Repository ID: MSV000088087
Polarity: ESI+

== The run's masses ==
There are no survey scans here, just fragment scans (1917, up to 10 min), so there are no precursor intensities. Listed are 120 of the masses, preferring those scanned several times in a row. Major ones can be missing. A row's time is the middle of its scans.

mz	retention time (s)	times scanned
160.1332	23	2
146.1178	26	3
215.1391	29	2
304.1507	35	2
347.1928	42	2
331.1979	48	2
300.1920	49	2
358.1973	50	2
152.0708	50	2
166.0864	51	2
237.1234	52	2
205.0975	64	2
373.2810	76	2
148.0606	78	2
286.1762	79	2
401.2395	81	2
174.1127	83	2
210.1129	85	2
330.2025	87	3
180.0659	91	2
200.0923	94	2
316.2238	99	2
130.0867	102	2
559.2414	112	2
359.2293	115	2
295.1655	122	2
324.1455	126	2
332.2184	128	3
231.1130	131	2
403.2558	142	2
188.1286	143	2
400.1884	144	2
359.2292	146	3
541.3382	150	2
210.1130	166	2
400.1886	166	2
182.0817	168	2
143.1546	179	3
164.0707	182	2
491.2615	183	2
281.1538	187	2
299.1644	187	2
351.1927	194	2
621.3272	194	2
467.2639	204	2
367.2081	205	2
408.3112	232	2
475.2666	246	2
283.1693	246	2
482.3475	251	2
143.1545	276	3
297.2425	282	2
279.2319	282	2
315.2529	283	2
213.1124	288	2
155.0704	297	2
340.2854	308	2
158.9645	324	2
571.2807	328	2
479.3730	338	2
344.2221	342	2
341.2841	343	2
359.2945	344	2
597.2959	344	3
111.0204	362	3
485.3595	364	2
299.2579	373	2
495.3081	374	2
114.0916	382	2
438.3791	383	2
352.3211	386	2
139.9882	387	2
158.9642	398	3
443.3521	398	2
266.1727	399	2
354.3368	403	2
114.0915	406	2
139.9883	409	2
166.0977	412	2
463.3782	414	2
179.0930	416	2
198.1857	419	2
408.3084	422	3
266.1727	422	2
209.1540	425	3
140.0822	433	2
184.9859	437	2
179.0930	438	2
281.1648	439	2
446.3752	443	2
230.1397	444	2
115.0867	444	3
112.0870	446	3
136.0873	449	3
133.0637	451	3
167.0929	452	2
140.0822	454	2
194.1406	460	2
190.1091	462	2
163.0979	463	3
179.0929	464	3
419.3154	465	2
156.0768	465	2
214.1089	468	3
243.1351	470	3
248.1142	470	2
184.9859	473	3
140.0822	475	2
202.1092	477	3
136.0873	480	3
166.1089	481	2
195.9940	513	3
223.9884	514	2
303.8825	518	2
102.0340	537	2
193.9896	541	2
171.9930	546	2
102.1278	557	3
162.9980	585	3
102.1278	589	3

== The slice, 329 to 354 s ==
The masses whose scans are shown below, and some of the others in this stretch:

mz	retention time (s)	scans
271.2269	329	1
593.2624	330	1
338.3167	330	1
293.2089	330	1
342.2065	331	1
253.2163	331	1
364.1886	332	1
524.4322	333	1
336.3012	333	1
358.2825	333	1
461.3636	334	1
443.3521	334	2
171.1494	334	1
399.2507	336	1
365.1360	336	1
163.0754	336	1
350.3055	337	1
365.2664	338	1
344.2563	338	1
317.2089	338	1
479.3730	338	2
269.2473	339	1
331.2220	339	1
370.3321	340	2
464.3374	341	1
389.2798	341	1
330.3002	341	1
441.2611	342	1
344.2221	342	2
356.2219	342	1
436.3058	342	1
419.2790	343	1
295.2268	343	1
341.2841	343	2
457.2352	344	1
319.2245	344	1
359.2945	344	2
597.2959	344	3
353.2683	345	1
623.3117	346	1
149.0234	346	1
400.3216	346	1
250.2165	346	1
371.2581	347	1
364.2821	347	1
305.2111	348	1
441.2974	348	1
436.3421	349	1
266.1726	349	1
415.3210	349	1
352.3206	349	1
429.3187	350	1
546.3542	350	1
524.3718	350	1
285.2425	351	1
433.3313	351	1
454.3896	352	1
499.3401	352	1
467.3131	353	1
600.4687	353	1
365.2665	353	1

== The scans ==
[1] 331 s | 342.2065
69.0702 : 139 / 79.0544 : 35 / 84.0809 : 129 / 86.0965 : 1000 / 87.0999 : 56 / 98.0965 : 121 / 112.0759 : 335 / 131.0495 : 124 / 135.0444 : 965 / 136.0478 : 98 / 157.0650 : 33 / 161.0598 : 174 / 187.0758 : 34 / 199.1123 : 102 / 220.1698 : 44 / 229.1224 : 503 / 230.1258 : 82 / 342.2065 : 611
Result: C21H27NO3, seen as [M+H]+. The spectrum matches Pipernonaline, C1CCN(C(=O)C=CCCCCC=Cc2ccc3c(c2)OCO3)CC1 (MSI level 2). Belongs to Organoheterocyclic compounds > Benzodioxoles.
Peaks:
- 69.0702 = C5H9+
- 79.0544 = C6H7+
- 84.0809 = C5H10N+ tetrahydropyridinium (piperidine type)
- 86.0965 = C5H12N+ (*N1CCCCC1)
- 98.0965 = C6H12N+
- 112.0759 = C6H10NO+ (*C(=O)N1CCCCC1)
- 131.0495 = C9H7O+
- 135.0444 = C8H7O2+
- 157.0650 = C11H9O+
- 161.0598 = C10H9O2+ (*CC=Cc1ccc2c(c1)OCO2)
- 187.0758 = C12H11O2+
- 199.1123 = C14H15O+
- 220.1698 = C14H22NO+ (*C=CCCCCC=CC(=O)N1CCCCC1)
- 229.1224 = C15H17O2+ (*C=CCCCCC=Cc1ccc2c(c1)OCO2)
- 342.2065 = C21H28NO3+ precursor

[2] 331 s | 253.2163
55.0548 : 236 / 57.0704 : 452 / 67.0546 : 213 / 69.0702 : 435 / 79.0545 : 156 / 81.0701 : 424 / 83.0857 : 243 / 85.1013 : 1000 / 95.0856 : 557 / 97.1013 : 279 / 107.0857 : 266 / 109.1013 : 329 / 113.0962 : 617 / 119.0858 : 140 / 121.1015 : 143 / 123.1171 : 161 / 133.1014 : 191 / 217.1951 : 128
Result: Ion formula C16H29O2+; adduct and structure open. (p = 1.00). Likely class: Fatty Acyls.
Peaks:
- 55.0548 = C4H7+
- 57.0704 = C4H9+
- 67.0546 = C5H7+
- 69.0702 = C5H9+
- 79.0545 = C6H7+
- 81.0701 = C6H9+
- 83.0857 = C6H11+
- 85.1013 = C6H13+
- 95.0856 = C7H11+
- 97.1013 = C7H13+
- 107.0857 = C8H11+
- 109.1013 = C8H13+
- 113.0962 = C7H13O+
- 119.0858 = C9H11+
- 121.1015 = C9H13+
- 123.1171 = C9H15+
- 133.1014 = C10H13+
- 217.1951 = C16H25+ (2 H2O lost)

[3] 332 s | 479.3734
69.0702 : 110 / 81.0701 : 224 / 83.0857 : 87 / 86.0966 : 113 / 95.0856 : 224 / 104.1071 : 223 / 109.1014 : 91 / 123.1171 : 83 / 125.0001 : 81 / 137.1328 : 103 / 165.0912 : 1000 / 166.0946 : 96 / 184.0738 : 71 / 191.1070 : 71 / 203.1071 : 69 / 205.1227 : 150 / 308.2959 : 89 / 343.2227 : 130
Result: By mass alone: 165.0912 C10H13O2+, 137.1328 C10H17+, 123.1171 C9H15+, 109.1014 C8H13+, 104.1071 C5H14NO+, 95.0856 C7H11+, 86.0966 C5H12N+, 83.0857 C6H11+, 81.0701 C6H9+, 69.0702 C5H9+. No formula scored well. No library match.

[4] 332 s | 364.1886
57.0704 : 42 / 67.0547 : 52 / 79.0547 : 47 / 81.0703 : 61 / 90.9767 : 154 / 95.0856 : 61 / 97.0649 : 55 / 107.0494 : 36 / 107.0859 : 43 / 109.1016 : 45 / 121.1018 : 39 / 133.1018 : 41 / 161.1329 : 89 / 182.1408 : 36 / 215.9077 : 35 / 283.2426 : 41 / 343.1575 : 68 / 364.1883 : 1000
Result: Comes out with scan 1, and the two masses fit one molecule, C21H27NO3, as [M+H]+ there and [M+Na]+ here. That would make the ion C21H27NNaO3+.
Peaks:
- 57.0704 = C4H9+
- 67.0547 = C5H7+
- 79.0547 = C6H7+
- 81.0703 = C6H9+
- 95.0856 = C7H11+
- 97.0649 = C6H9O+
- 107.0494 = C7H7O+
- 107.0859 = C8H11+
- 109.1016 = C8H13+
- 121.1018 = C9H13+
- 133.1018 = C10H13+
- 161.1329 = C12H17+
- 364.1883 = C21H27NNaO3+ precursor

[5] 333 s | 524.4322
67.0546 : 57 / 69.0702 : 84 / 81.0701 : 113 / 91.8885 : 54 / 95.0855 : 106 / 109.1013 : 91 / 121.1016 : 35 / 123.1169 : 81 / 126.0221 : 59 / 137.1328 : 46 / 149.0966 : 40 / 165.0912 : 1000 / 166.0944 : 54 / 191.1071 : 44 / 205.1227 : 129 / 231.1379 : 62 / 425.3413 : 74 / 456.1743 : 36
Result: Likely formula C31H54O5 ([M+NH4]+, ion C31H58NO5+). (p = 0.77).
Peaks:
- 67.0546 = C5H7+
- 69.0702 = C5H9+
- 81.0701 = C6H9+
- 95.0855 = C7H11+
- 109.1013 = C8H13+
- 123.1169 = C9H15+
- 137.1328 = C10H17+
- 149.0966 = C10H13O+
- 165.0912 = C10H13O2+
- 191.1071 = C12H15O2+
- 205.1227 = C13H17O2+
- 231.1379 = C15H19O2+
- 425.3413 = C29H45O2+

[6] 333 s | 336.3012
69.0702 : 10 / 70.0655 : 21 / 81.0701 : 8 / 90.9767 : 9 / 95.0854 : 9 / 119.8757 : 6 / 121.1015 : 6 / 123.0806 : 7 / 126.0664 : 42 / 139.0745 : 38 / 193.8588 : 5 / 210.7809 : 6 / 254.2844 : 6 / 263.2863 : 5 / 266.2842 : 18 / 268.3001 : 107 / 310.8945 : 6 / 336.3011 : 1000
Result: Candidate ion formulas, none certain: C20H38N3O+, score 0.86. The first would be C20H37N3O as [M+H]+. Under C20H38N3O+: assigned product ions: 268.3001 C18H38N+, 266.2842 C18H36N+, 254.2844 C17H36N+, 126.0664 C5H8N3O+, 123.0806 C8H11O+, 121.1015 C9H13+, 95.0854 C7H11+, 81.0701 C6H9+, 70.0655 C4H8N+, 69.0702 C5H9+. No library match.

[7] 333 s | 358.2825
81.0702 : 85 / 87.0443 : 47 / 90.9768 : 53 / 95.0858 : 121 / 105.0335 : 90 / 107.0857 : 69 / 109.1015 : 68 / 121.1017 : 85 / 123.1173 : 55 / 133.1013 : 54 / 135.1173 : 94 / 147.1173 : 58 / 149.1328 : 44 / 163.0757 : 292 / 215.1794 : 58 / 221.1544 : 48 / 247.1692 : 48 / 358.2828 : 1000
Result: By mass alone: 149.1328 C11H17+, 147.1173 C11H15+, 135.1173 C10H15+, 133.1013 C10H13+, 123.1173 C9H15+, 121.1017 C9H13+, 109.1015 C8H13+, 107.0857 C8H11+, 95.0858 C7H11+, 87.0443 C4H7O2+, 81.0702 C6H9+. No formula scored well. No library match.

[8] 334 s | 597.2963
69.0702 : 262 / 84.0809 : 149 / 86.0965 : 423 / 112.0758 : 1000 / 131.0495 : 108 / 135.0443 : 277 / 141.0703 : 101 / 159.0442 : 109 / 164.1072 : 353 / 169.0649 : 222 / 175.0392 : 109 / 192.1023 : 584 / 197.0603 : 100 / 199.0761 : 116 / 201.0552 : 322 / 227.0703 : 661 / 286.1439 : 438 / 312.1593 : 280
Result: Likely formula C36H40N2O6 ([M+H]+, ion C36H41N2O6+). (p = 0.98). Likely class: Benzodioxoles.
Peaks:
- 69.0702 = C5H9+
- 84.0809 = C5H10N+
- 86.0965 = C5H12N+
- 112.0758 = C6H10NO+
- 131.0495 = C9H7O+
- 135.0443 = C8H7O2+
- 141.0703 = C11H9+
- 159.0442 = C10H7O2+
- 164.1072 = C10H14NO+
- 169.0649 = C12H9O+
- 175.0392 = C10H7O3+
- 192.1023 = C11H14NO2+
- 197.0603 = C13H9O2+
- 199.0761 = C13H11O2+
- 201.0552 = C12H9O3+
- 227.0703 = C14H11O3+
- 286.1439 = C17H20NO3+
- 312.1593 = C19H22NO3+

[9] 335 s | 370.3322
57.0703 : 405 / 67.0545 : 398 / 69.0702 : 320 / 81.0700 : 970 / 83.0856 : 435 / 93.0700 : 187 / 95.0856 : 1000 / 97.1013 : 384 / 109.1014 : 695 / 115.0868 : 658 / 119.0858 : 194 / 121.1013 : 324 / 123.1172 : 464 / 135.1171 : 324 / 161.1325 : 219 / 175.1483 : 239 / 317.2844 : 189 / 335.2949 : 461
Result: Likely formula C22H43NO3 ([M+H]+, ion C22H44NO3+). (p = 0.79).
Peaks:
- 57.0703 = C4H9+
- 67.0545 = C5H7+
- 69.0702 = C5H9+
- 81.0700 = C6H9+
- 83.0856 = C6H11+
- 93.0700 = C7H9+
- 95.0856 = C7H11+
- 97.1013 = C7H13+
- 109.1014 = C8H13+
- 119.0858 = C9H11+
- 121.1013 = C9H13+
- 123.1172 = C9H15+
- 135.1171 = C10H15+
- 161.1325 = C12H17+
- 175.1483 = C13H19+
- 317.2844 = C22H37O+ (2 H2O + NH3 lost)
- 335.2949 = C22H39O2+ (H2O + NH3 lost)

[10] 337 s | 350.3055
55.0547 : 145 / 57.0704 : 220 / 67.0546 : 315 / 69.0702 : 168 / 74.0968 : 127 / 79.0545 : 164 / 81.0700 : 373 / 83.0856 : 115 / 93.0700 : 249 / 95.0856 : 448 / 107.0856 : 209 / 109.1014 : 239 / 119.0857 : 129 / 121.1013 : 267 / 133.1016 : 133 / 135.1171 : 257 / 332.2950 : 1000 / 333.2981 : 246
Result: Ion formula C22H40NO2+; adduct and structure open. (p = 1.00).
Peaks:
- 55.0547 = C4H7+
- 57.0704 = C4H9+
- 67.0546 = C5H7+
- 69.0702 = C5H9+
- 74.0968 = C4H12N+
- 79.0545 = C6H7+
- 81.0700 = C6H9+
- 83.0856 = C6H11+
- 93.0700 = C7H9+
- 95.0856 = C7H11+
- 107.0856 = C8H11+
- 109.1014 = C8H13+
- 119.0857 = C9H11+
- 121.1013 = C9H13+
- 133.1016 = C10H13+
- 135.1171 = C10H15+
- 332.2950 = C22H38NO+ (H2O lost)

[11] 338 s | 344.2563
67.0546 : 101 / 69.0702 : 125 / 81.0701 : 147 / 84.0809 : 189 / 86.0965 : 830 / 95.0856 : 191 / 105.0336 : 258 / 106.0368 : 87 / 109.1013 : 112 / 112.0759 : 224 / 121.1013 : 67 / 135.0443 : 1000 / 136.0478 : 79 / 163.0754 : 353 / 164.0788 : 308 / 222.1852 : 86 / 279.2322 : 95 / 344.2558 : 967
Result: Ion formula C20H35NNaO2+; adduct and structure open. Another ion of the same compound would help confirm this. (p = 0.93).
Peaks:
- 67.0546 = C5H7+
- 69.0702 = C5H9+
- 81.0701 = C6H9+
- 84.0809 = C5H10N+
- 86.0965 = C5H12N+
- 95.0856 = C7H11+
- 105.0336 = C7H5O+
- 109.1013 = C8H13+
- 112.0759 = C6H10NO+
- 121.1013 = C9H13+
- 135.0443 = C8H7O2+
- 163.0754 = C10H11O2+
- 222.1852 = C14H24NO+
- 279.2322 = C18H31O2+ (C2H4NNa lost)
- 344.2558 = C20H35NNaO2+ precursor

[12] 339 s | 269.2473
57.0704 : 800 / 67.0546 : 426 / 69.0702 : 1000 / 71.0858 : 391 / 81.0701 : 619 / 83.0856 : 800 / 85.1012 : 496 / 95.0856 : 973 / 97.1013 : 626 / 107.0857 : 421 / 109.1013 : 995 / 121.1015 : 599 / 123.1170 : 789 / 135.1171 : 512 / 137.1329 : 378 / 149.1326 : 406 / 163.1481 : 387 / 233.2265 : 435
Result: Ion formula C17H33O2+; adduct and structure open. (p = 1.00).
Peaks:
- 57.0704 = C4H9+
- 67.0546 = C5H7+
- 69.0702 = C5H9+
- 71.0858 = C5H11+
- 81.0701 = C6H9+
- 83.0856 = C6H11+
- 85.1012 = C6H13+
- 95.0856 = C7H11+
- 97.1013 = C7H13+
- 107.0857 = C8H11+
- 109.1013 = C8H13+
- 121.1015 = C9H13+
- 123.1170 = C9H15+
- 135.1171 = C10H15+
- 137.1329 = C10H17+
- 233.2265 = C17H29+ (2 H2O lost)

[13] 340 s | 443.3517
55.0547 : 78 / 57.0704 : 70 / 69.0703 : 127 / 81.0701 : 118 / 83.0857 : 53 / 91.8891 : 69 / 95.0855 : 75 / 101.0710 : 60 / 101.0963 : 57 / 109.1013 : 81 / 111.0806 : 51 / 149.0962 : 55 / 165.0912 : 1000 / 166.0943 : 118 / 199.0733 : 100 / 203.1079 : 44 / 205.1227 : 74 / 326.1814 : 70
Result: Ion formula C29H47O3+; adduct and structure open. (p = 1.00). Likely class: Prenol lipids.
Ranked candidates:
- 0.14 13'-carboxy-alpha-tocopherol, Cc1c(C)c2c(c(C)c1O)CCC(C)(CCCC(C)CCCC(C)CCCC(C)C(=O)O)O2 as [M+H-H2O]+
- 0.13 CC(C)=CCCC(C)=CCCC(C)=CCCC(C)(O)CCc1c(C)c(O)c(C)c(C)c1O as [M+H]+
- 0.73 something else
Peaks:
- 55.0547 = C4H7+
- 57.0704 = C4H9+
- 69.0703 = C5H9+
- 81.0701 = C6H9+
- 83.0857 = C6H11+
- 95.0855 = C7H11+
- 101.0963 = C6H13O+
- 109.1013 = C8H13+
- 111.0806 = C7H11O+
- 149.0962 = C10H13O+
- 165.0912 = C10H13O2+
- 203.1079 = C13H15O2+
- 205.1227 = C13H17O2+

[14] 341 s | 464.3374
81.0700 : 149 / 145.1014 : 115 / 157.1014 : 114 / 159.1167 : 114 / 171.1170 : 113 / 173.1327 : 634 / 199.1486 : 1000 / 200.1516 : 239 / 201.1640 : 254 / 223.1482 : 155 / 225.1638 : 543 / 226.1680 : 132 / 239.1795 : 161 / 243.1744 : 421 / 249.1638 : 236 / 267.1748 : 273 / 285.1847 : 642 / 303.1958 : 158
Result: Ion formula C27H46NO5+; adduct and structure open. (p = 1.00). Likely class: Lactones.
Peaks:
- 81.0700 = C6H9+
- 145.1014 = C11H13+
- 157.1014 = C12H13+
- 159.1167 = C12H15+
- 171.1170 = C13H15+
- 173.1327 = C13H17+
- 199.1486 = C15H19+
- 201.1640 = C15H21+
- 223.1482 = C17H19+
- 225.1638 = C17H21+
- 239.1795 = C18H23+
- 243.1744 = C17H23O+
- 249.1638 = C19H21+
- 303.1958 = C19H27O3+

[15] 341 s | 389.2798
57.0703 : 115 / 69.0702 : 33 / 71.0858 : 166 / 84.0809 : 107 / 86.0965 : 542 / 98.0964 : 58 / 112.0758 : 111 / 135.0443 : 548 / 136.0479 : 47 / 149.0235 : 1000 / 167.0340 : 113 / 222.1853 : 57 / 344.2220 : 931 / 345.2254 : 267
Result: Likely formula C23H33NO3 ([M+NH4]+, ion C23H37N2O3+). (p = 0.95). Likely class: Benzodioxoles.
Ranked candidates for C23H33NO3 [M+NH4]+:
- 0.21 11-(1,3-benzodioxol-5-yl)-1-piperidin-1-ylundec-10-en-1-one, O=C(CCCCCCCCC=Cc1ccc2c(c1)OCO2)N1CCCCC1 (in silico)
- 0.79 something else
Peaks:
- 57.0703 = C4H9+
- 71.0858 = C5H11+
- 84.0809 = C5H10N+
- 86.0965 = C5H12N+
- 98.0964 = C6H12N+
- 112.0758 = C6H10NO+
- 135.0443 = C8H7O2+
- 149.0235 = C8H5O3+
- 222.1853 = C14H24NO+
- 344.2220 = C21H30NO3+ (C2H7N lost)

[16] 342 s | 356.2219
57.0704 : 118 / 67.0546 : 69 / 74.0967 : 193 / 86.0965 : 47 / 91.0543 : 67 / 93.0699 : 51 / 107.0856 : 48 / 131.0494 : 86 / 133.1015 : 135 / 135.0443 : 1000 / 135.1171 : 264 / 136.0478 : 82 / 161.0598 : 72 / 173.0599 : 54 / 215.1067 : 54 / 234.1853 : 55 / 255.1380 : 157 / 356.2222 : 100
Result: Ion formula C22H30NO3+; adduct and structure open. (p = 1.00). Likely class: Benzodioxoles.
Peaks:
- 57.0704 = C4H9+
- 67.0546 = C5H7+
- 74.0967 = C4H12N+
- 86.0965 = C5H12N+
- 91.0543 = C7H7+
- 93.0699 = C7H9+
- 107.0856 = C8H11+
- 131.0494 = C9H7O+
- 133.1015 = C10H13+
- 135.0443 = C8H7O2+
- 135.1171 = C10H15+
- 161.0598 = C10H9O2+
- 173.0599 = C11H9O2+
- 215.1067 = C14H15O2+
- 234.1853 = C15H24NO+
- 255.1380 = C17H19O2+
- 356.2222 = C22H30NO3+ precursor

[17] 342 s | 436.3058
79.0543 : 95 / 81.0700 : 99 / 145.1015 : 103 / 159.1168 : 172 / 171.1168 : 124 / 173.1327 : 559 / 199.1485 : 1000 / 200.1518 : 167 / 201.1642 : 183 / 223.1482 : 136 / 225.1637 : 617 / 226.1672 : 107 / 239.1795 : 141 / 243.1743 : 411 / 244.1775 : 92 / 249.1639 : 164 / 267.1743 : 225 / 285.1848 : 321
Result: [M+NH4]+, C25H38O5, CCC(C)(C)C(=O)OC1CC(C)C=C2C=CC(C)C(CCC3CC(O)CC(=O)O3)C21, Simvastatin [level 2] Stereochemistry is not determined.
Peaks:
- 79.0543 = C6H7+
- 81.0700 = C6H9+
- 145.1015 = C11H13+
- 159.1168 = C12H15+
- 171.1168 = C13H15+
- 173.1327 = C13H17+
- 199.1485 = C15H19+
- 201.1642 = C15H21+
- 223.1482 = C17H19+
- 225.1637 = C17H21+
- 239.1795 = C18H23+
- 243.1743 = C17H23O+

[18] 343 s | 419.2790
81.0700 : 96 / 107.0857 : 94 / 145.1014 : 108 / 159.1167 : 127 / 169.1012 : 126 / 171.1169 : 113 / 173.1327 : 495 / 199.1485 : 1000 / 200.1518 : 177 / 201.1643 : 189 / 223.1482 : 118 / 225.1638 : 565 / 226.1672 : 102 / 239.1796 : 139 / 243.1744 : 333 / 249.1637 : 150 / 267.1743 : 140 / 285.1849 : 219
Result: Comes out with scan 17, and together they fit one molecule, C25H38O5, as [M+NH4]+ there and [M+H]+ here. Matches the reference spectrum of Simvastatin. Formula C25H38O5, ion [M+H]+, structure CCC(C)(C)C(=O)OC1CC(C)C=C2C=CC(C)C(CCC3CC(O)CC(=O)O3)C21. Regioisomers cannot be ruled out by MS2. (Organoheterocyclic compounds / Lactones).
Peaks:
- 81.0700 = C6H9+
- 107.0857 = C8H11+
- 145.1014 = C11H13+
- 159.1167 = C12H15+
- 169.1012 = C13H13+
- 171.1169 = C13H15+
- 173.1327 = C13H17+
- 199.1485 = C15H19+
- 201.1643 = C15H21+
- 223.1482 = C17H19+
- 225.1638 = C17H21+
- 239.1796 = C18H23+
- 243.1744 = C17H23O+
- 285.1849 = C19H25O2+

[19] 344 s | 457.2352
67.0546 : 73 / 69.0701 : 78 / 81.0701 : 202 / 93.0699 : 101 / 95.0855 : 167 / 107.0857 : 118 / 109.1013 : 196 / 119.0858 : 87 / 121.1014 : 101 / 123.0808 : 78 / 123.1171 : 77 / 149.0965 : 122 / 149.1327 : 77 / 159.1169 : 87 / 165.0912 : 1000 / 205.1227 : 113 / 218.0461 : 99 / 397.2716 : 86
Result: Elutes with scan 17, and together they fit one molecule, C25H38O5, as [M+NH4]+ there and [M+K]+ here. [M+K]+ of C25H38O5; probably Simvastatin, CCC(C)(C)C(=O)OC1CC(C)C=C2C=CC(C)C(CCC3CC(O)CC(=O)O3)C21 or a near isomer. Another ion of the same compound would help confirm this. (p = 0.83).
Peaks:
- 67.0546 = C5H7+
- 69.0701 = C5H9+
- 81.0701 = C6H9+
- 93.0699 = C7H9+
- 95.0855 = C7H11+
- 107.0857 = C8H11+
- 109.1013 = C8H13+
- 119.0858 = C9H11+
- 121.1014 = C9H13+
- 123.0808 = C8H11O+
- 123.1171 = C9H15+
- 149.0965 = C10H13O+
- 149.1327 = C11H17+
- 159.1169 = C12H15+
- 165.0912 = C10H13O2+
- 205.1227 = C13H17O2+

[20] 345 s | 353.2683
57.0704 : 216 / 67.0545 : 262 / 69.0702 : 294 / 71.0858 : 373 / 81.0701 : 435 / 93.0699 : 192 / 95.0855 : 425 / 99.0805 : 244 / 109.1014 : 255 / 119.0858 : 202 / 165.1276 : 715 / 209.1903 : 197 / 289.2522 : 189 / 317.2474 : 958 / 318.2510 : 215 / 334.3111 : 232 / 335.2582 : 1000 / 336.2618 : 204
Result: Likely formula C21H36O4 ([M+H]+, ion C21H37O4+). (p = 0.91).
Peaks:
- 57.0704 = C4H9+
- 67.0545 = C5H7+
- 69.0702 = C5H9+
- 71.0858 = C5H11+
- 81.0701 = C6H9+
- 93.0699 = C7H9+
- 95.0855 = C7H11+
- 99.0805 = C6H11O+
- 109.1014 = C8H13+
- 119.0858 = C9H11+
- 165.1276 = C11H17O+
- 209.1903 = C14H25O+
- 289.2522 = C20H33O+ (CH2O2 + H2O lost)
- 317.2474 = C21H33O2+ (2 H2O lost)
- 335.2582 = C21H35O3+ (H2O lost)

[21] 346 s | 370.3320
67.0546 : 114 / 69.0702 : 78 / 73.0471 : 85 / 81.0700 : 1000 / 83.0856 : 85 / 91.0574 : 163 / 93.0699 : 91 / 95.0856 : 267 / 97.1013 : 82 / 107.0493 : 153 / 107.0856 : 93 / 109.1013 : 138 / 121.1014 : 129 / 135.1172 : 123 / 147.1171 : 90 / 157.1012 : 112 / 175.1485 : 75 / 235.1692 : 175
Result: Likely formula C22H40O3 ([M+NH4]+, ion C22H44NO3+). (p = 0.96).
Peaks:
- 67.0546 = C5H7+
- 69.0702 = C5H9+
- 81.0700 = C6H9+
- 83.0856 = C6H11+
- 93.0699 = C7H9+
- 95.0856 = C7H11+
- 97.1013 = C7H13+
- 107.0493 = C7H7O+
- 107.0856 = C8H11+
- 109.1013 = C8H13+
- 121.1014 = C9H13+
- 135.1172 = C10H15+
- 147.1171 = C11H15+
- 157.1012 = C12H13+
- 175.1485 = C13H19+

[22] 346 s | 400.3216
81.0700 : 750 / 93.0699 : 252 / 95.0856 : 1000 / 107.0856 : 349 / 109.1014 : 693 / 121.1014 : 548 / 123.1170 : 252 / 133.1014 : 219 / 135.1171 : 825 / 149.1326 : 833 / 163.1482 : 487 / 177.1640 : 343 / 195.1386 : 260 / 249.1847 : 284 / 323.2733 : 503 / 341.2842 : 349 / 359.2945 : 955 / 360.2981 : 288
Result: Ion formula C26H42NO2+; adduct and structure open. (p = 0.97). Likely class: Steroids and steroid derivatives.
Peaks:
- 81.0700 = C6H9+
- 93.0699 = C7H9+
- 95.0856 = C7H11+
- 107.0856 = C8H11+
- 109.1014 = C8H13+
- 121.1014 = C9H13+
- 123.1170 = C9H15+
- 133.1014 = C10H13+
- 135.1171 = C10H15+
- 149.1326 = C11H17+
- 163.1482 = C12H19+
- 177.1640 = C13H21+
- 195.1386 = C12H19O2+
- 249.1847 = C16H25O2+
- 323.2733 = C24H35+ (C2H7NO2 lost)
- 341.2842 = C24H37O+ (C2H5NO lost)
- 359.2945 = C24H39O2+ (C2H3N lost)

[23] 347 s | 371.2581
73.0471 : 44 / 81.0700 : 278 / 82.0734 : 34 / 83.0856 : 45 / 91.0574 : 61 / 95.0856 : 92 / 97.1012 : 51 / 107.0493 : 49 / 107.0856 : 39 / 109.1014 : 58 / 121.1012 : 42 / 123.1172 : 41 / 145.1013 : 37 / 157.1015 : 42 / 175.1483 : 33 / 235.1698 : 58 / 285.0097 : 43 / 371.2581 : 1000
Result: Ion formula C24H35O3+; adduct and structure open. (p = 1.00). Likely class: Steroids and steroid derivatives. Possibly formed in the source.
Peaks:
- 81.0700 = C6H9+
- 83.0856 = C6H11+
- 95.0856 = C7H11+
- 97.1012 = C7H13+
- 107.0493 = C7H7O+
- 107.0856 = C8H11+
- 109.1014 = C8H13+
- 121.1012 = C9H13+
- 123.1172 = C9H15+
- 145.1013 = C11H13+
- 157.1015 = C12H13+
- 175.1483 = C13H19+
- 235.1698 = C15H23O2+
- 371.2581 = C24H35O3+ precursor

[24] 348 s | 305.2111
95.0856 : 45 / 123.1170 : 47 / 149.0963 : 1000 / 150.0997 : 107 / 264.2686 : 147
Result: Likely formula C19H28O3 ([M+H]+, ion C19H29O3+). (p = 0.95).
Ranked candidates for C19H28O3 [M+H]+:
- 0.15 Cc1cc(C)c2c(c1C)OC(C)(CCCC(C)C(=O)O)CC2 (in silico)
- 0.85 something else
Peaks:
- 95.0856 = C7H11+
- 123.1170 = C9H15+
- 149.0963 = C10H13O+

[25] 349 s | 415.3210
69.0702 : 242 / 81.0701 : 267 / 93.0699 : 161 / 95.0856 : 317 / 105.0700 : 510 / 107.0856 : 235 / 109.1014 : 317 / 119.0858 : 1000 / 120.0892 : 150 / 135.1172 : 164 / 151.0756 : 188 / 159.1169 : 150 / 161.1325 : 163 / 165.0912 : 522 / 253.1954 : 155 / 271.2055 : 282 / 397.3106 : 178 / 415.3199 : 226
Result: Ion formula C27H43O3+; adduct and structure open. (p = 0.99).
Peaks:
- 69.0702 = C5H9+
- 81.0701 = C6H9+
- 93.0699 = C7H9+
- 95.0856 = C7H11+
- 105.0700 = C8H9+
- 107.0856 = C8H11+
- 109.1014 = C8H13+
- 119.0858 = C9H11+
- 135.1172 = C10H15+
- 151.0756 = C9H11O2+
- 159.1169 = C12H15+
- 161.1325 = C12H17+
- 165.0912 = C10H13O2+
- 253.1954 = C19H25+
- 271.2055 = C19H27O+
- 397.3106 = C27H41O2+ (H2O lost)
- 415.3199 = C27H43O3+ precursor

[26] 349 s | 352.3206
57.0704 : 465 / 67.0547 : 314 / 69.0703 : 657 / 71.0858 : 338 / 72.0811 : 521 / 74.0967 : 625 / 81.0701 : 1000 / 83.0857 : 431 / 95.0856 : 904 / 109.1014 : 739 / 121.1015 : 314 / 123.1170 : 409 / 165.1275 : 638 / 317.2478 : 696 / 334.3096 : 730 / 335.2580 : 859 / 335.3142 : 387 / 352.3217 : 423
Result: Best ion formula, uncertain: C22H42NO2+. (p = 0.88).
Peaks:
- 57.0704 = C4H9+
- 67.0547 = C5H7+
- 69.0703 = C5H9+
- 71.0858 = C5H11+
- 72.0811 = C4H10N+
- 74.0967 = C4H12N+
- 81.0701 = C6H9+
- 83.0857 = C6H11+
- 95.0856 = C7H11+
- 109.1014 = C8H13+
- 121.1015 = C9H13+
- 123.1170 = C9H15+
- 165.1275 = C11H17O+
- 352.3217 = C22H42NO2+ precursor

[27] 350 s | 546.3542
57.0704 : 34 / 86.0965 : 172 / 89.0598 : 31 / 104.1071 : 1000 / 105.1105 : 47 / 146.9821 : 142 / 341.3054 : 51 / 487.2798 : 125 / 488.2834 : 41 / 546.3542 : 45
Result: C26H54NO7P, seen as [M+Na]+: LPC 18:0.
Peaks:
- 57.0704 = C4H9+
- 86.0965 = C5H12N+
- 104.1071 = C5H14NO+
- 146.9821 = C2H5NaO4P+
- 341.3054 = C21H41O3+
- 487.2798 = C23H45NaO7P+ (C3H9N lost)
- 546.3542 = C26H54NNaO7P+ precursor

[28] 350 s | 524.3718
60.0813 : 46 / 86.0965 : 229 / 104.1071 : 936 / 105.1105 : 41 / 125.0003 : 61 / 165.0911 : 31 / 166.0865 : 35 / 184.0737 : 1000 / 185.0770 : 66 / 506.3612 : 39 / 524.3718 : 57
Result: Comes out with scan 27, and the two masses fit one molecule, C26H54NO7P, as [M+Na]+ there and [M+H]+ here. Lipid: LPC 18:0 (C26H54NO7P, [M+H]+).
Peaks:
- 60.0813 = C3H10N+
- 86.0965 = C5H12N+
- 104.1071 = C5H14NO+
- 125.0003 = C2H6O4P+
- 184.0737 = C5H15NO4P+
- 524.3718 = C26H55NO7P+ precursor

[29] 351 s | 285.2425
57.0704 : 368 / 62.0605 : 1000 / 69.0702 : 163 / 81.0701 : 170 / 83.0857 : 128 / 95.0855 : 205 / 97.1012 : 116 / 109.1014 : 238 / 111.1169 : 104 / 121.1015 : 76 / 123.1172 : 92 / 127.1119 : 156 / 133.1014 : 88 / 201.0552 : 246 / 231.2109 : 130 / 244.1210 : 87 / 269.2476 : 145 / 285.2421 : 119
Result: Ion formula C17H33O3+; adduct and structure open. (p = 0.99).
Peaks:
- 57.0704 = C4H9+
- 69.0702 = C5H9+
- 81.0701 = C6H9+
- 83.0857 = C6H11+
- 95.0855 = C7H11+
- 97.1012 = C7H13+
- 109.1014 = C8H13+
- 111.1169 = C8H15+
- 121.1015 = C9H13+
- 123.1172 = C9H15+
- 127.1119 = C8H15O+
- 133.1014 = C10H13+
- 231.2109 = C17H27+ (3 H2O lost)
- 285.2421 = C17H33O3+ precursor

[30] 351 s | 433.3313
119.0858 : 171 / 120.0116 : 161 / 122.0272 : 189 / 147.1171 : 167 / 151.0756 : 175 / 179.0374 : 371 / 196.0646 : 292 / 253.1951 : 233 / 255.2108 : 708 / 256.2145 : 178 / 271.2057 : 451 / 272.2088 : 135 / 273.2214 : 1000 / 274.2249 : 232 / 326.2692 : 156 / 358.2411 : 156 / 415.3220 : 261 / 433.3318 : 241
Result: Likely formula C27H44O4 ([M+H]+, ion C27H45O4+). (p = 0.94).
Peaks:
- 119.0858 = C9H11+
- 147.1171 = C11H15+
- 151.0756 = C9H11O2+
- 255.2108 = C19H27+
- 271.2057 = C19H27O+
- 273.2214 = C19H29O+
- 415.3220 = C27H43O3+ (H2O lost)
- 433.3318 = C27H45O4+ precursor

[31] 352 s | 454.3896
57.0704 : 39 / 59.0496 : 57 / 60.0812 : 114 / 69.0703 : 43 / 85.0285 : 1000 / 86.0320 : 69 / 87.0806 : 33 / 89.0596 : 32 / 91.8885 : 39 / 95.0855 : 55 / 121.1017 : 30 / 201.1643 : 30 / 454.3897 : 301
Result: Ion formula C27H52NO4+; adduct and structure open. (p = 1.00). Likely class: Fatty Acyls.
Peaks:
- 59.0496 = C3H7O+
- 60.0812 = C3H10N+
- 69.0703 = C5H9+
- 85.0285 = C4H5O2+
- 95.0855 = C7H11+
- 454.3897 = C27H52NO4+ precursor

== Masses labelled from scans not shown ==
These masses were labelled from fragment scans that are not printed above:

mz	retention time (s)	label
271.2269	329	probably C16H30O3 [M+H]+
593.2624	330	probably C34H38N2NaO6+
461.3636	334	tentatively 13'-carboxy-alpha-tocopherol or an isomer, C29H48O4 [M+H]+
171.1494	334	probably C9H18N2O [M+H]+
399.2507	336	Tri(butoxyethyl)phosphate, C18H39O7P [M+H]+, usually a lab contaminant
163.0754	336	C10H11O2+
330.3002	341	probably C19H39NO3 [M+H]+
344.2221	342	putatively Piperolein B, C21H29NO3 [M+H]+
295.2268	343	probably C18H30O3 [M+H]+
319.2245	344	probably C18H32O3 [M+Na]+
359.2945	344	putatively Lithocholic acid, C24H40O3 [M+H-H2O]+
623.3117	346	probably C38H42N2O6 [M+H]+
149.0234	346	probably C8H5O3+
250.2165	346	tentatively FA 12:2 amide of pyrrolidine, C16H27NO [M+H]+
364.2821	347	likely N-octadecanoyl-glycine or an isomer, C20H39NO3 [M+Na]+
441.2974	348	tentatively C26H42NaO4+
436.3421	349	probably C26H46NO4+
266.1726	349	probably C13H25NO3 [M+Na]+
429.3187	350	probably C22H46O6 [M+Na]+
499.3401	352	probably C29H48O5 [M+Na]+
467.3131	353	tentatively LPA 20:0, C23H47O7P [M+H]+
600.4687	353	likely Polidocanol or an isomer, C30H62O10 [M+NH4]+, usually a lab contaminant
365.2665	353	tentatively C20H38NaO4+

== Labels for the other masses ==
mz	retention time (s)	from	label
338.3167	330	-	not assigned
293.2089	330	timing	probably [M+Na]+ of the molecule that gives 271.2269 (C16H30O3)
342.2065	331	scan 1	putatively Pipernonaline, C21H27NO3 [M+H]+
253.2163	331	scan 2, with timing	probably [M+H-H2O]+ of the molecule that gives 271.2269 (C16H30O3)
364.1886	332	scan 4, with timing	probably [M+Na]+ of the molecule that gives 342.2065 (putatively Pipernonaline)
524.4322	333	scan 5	probably C31H54O5 [M+NH4]+
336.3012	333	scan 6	not assigned
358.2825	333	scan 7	not assigned
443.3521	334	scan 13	C29H47O3+
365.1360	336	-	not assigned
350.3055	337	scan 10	C22H40NO2+
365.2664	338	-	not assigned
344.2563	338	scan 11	probably C20H35NNaO2+
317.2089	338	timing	probably [M+Na]+ of the molecule that gives 295.2268 (C18H30O3)
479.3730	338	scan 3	not assigned
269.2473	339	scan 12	C17H33O2+
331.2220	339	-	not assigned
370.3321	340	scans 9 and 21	probably C22H43NO3 [M+H]+
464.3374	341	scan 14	C27H46NO5+
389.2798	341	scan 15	probably C23H33NO3 [M+NH4]+
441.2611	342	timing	probably [M+Na]+ of the molecule that gives 419.2790 (putatively Simvastatin)
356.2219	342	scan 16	C22H30NO3+
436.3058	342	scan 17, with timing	probably [M+NH4]+ of the molecule that gives 419.2790 (putatively Simvastatin)
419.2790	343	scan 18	putatively Simvastatin, C25H38O5 [M+H]+
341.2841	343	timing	probably [M+H-2H2O]+ of the molecule that gives 359.2945 (putatively Lithocholic acid)
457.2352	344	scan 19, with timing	probably [M+K]+ of the molecule that gives 419.2790 (putatively Simvastatin)
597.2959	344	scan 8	probably C36H40N2O6 [M+H]+
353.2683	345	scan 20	probably C21H36O4 [M+H]+
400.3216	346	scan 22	C26H42NO2+
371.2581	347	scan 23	C24H35O3+
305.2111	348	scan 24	probably C19H28O3 [M+H]+
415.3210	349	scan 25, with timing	probably [M+H-H2O]+ of the molecule that gives 433.3313 (C27H44O4)
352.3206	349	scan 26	tentatively C22H42NO2+
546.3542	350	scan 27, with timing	probably [M+Na]+ of the molecule that gives 524.3718 (LPC 18:0)
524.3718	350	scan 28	LPC 18:0, C26H54NO7P [M+H]+
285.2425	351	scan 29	C17H33O3+
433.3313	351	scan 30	probably C27H44O4 [M+H]+
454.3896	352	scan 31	C27H52NO4+

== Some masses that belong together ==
- At 329 s, 3 masses probably come from one molecule, C16H30O3: 271.2269 [M+H]+, 293.2089 [M+Na]+ and 253.2163 [M+H-H2O]+.
- At 331 s, 2 masses probably come from one molecule, putatively Pipernonaline (C21H27NO3): 342.2065 [M+H]+ and 364.1886 [M+Na]+.
- At 343 s, 4 masses probably come from one molecule, putatively Simvastatin (C25H38O5): 419.2790 [M+H]+, 441.2611 [M+Na]+, 436.3058 [M+NH4]+ and 457.2352 [M+K]+.
- At 343 s, 2 masses probably come from one molecule, C18H30O3: 295.2268 [M+H]+ and 317.2089 [M+Na]+.
- At 344 s, 2 masses probably come from one molecule, putatively Lithocholic acid (C24H40O3): 359.2945 [M+H-H2O]+ and 341.2841 [M+H-2H2O]+.
- At 350 s, 2 masses probably come from one molecule, LPC 18:0 (C26H54NO7P): 524.3718 [M+H]+ and 546.3542 [M+Na]+.
- At 351 s, 2 masses probably come from one molecule, C27H44O4: 433.3313 [M+H]+ and 415.3210 [M+H-H2O]+.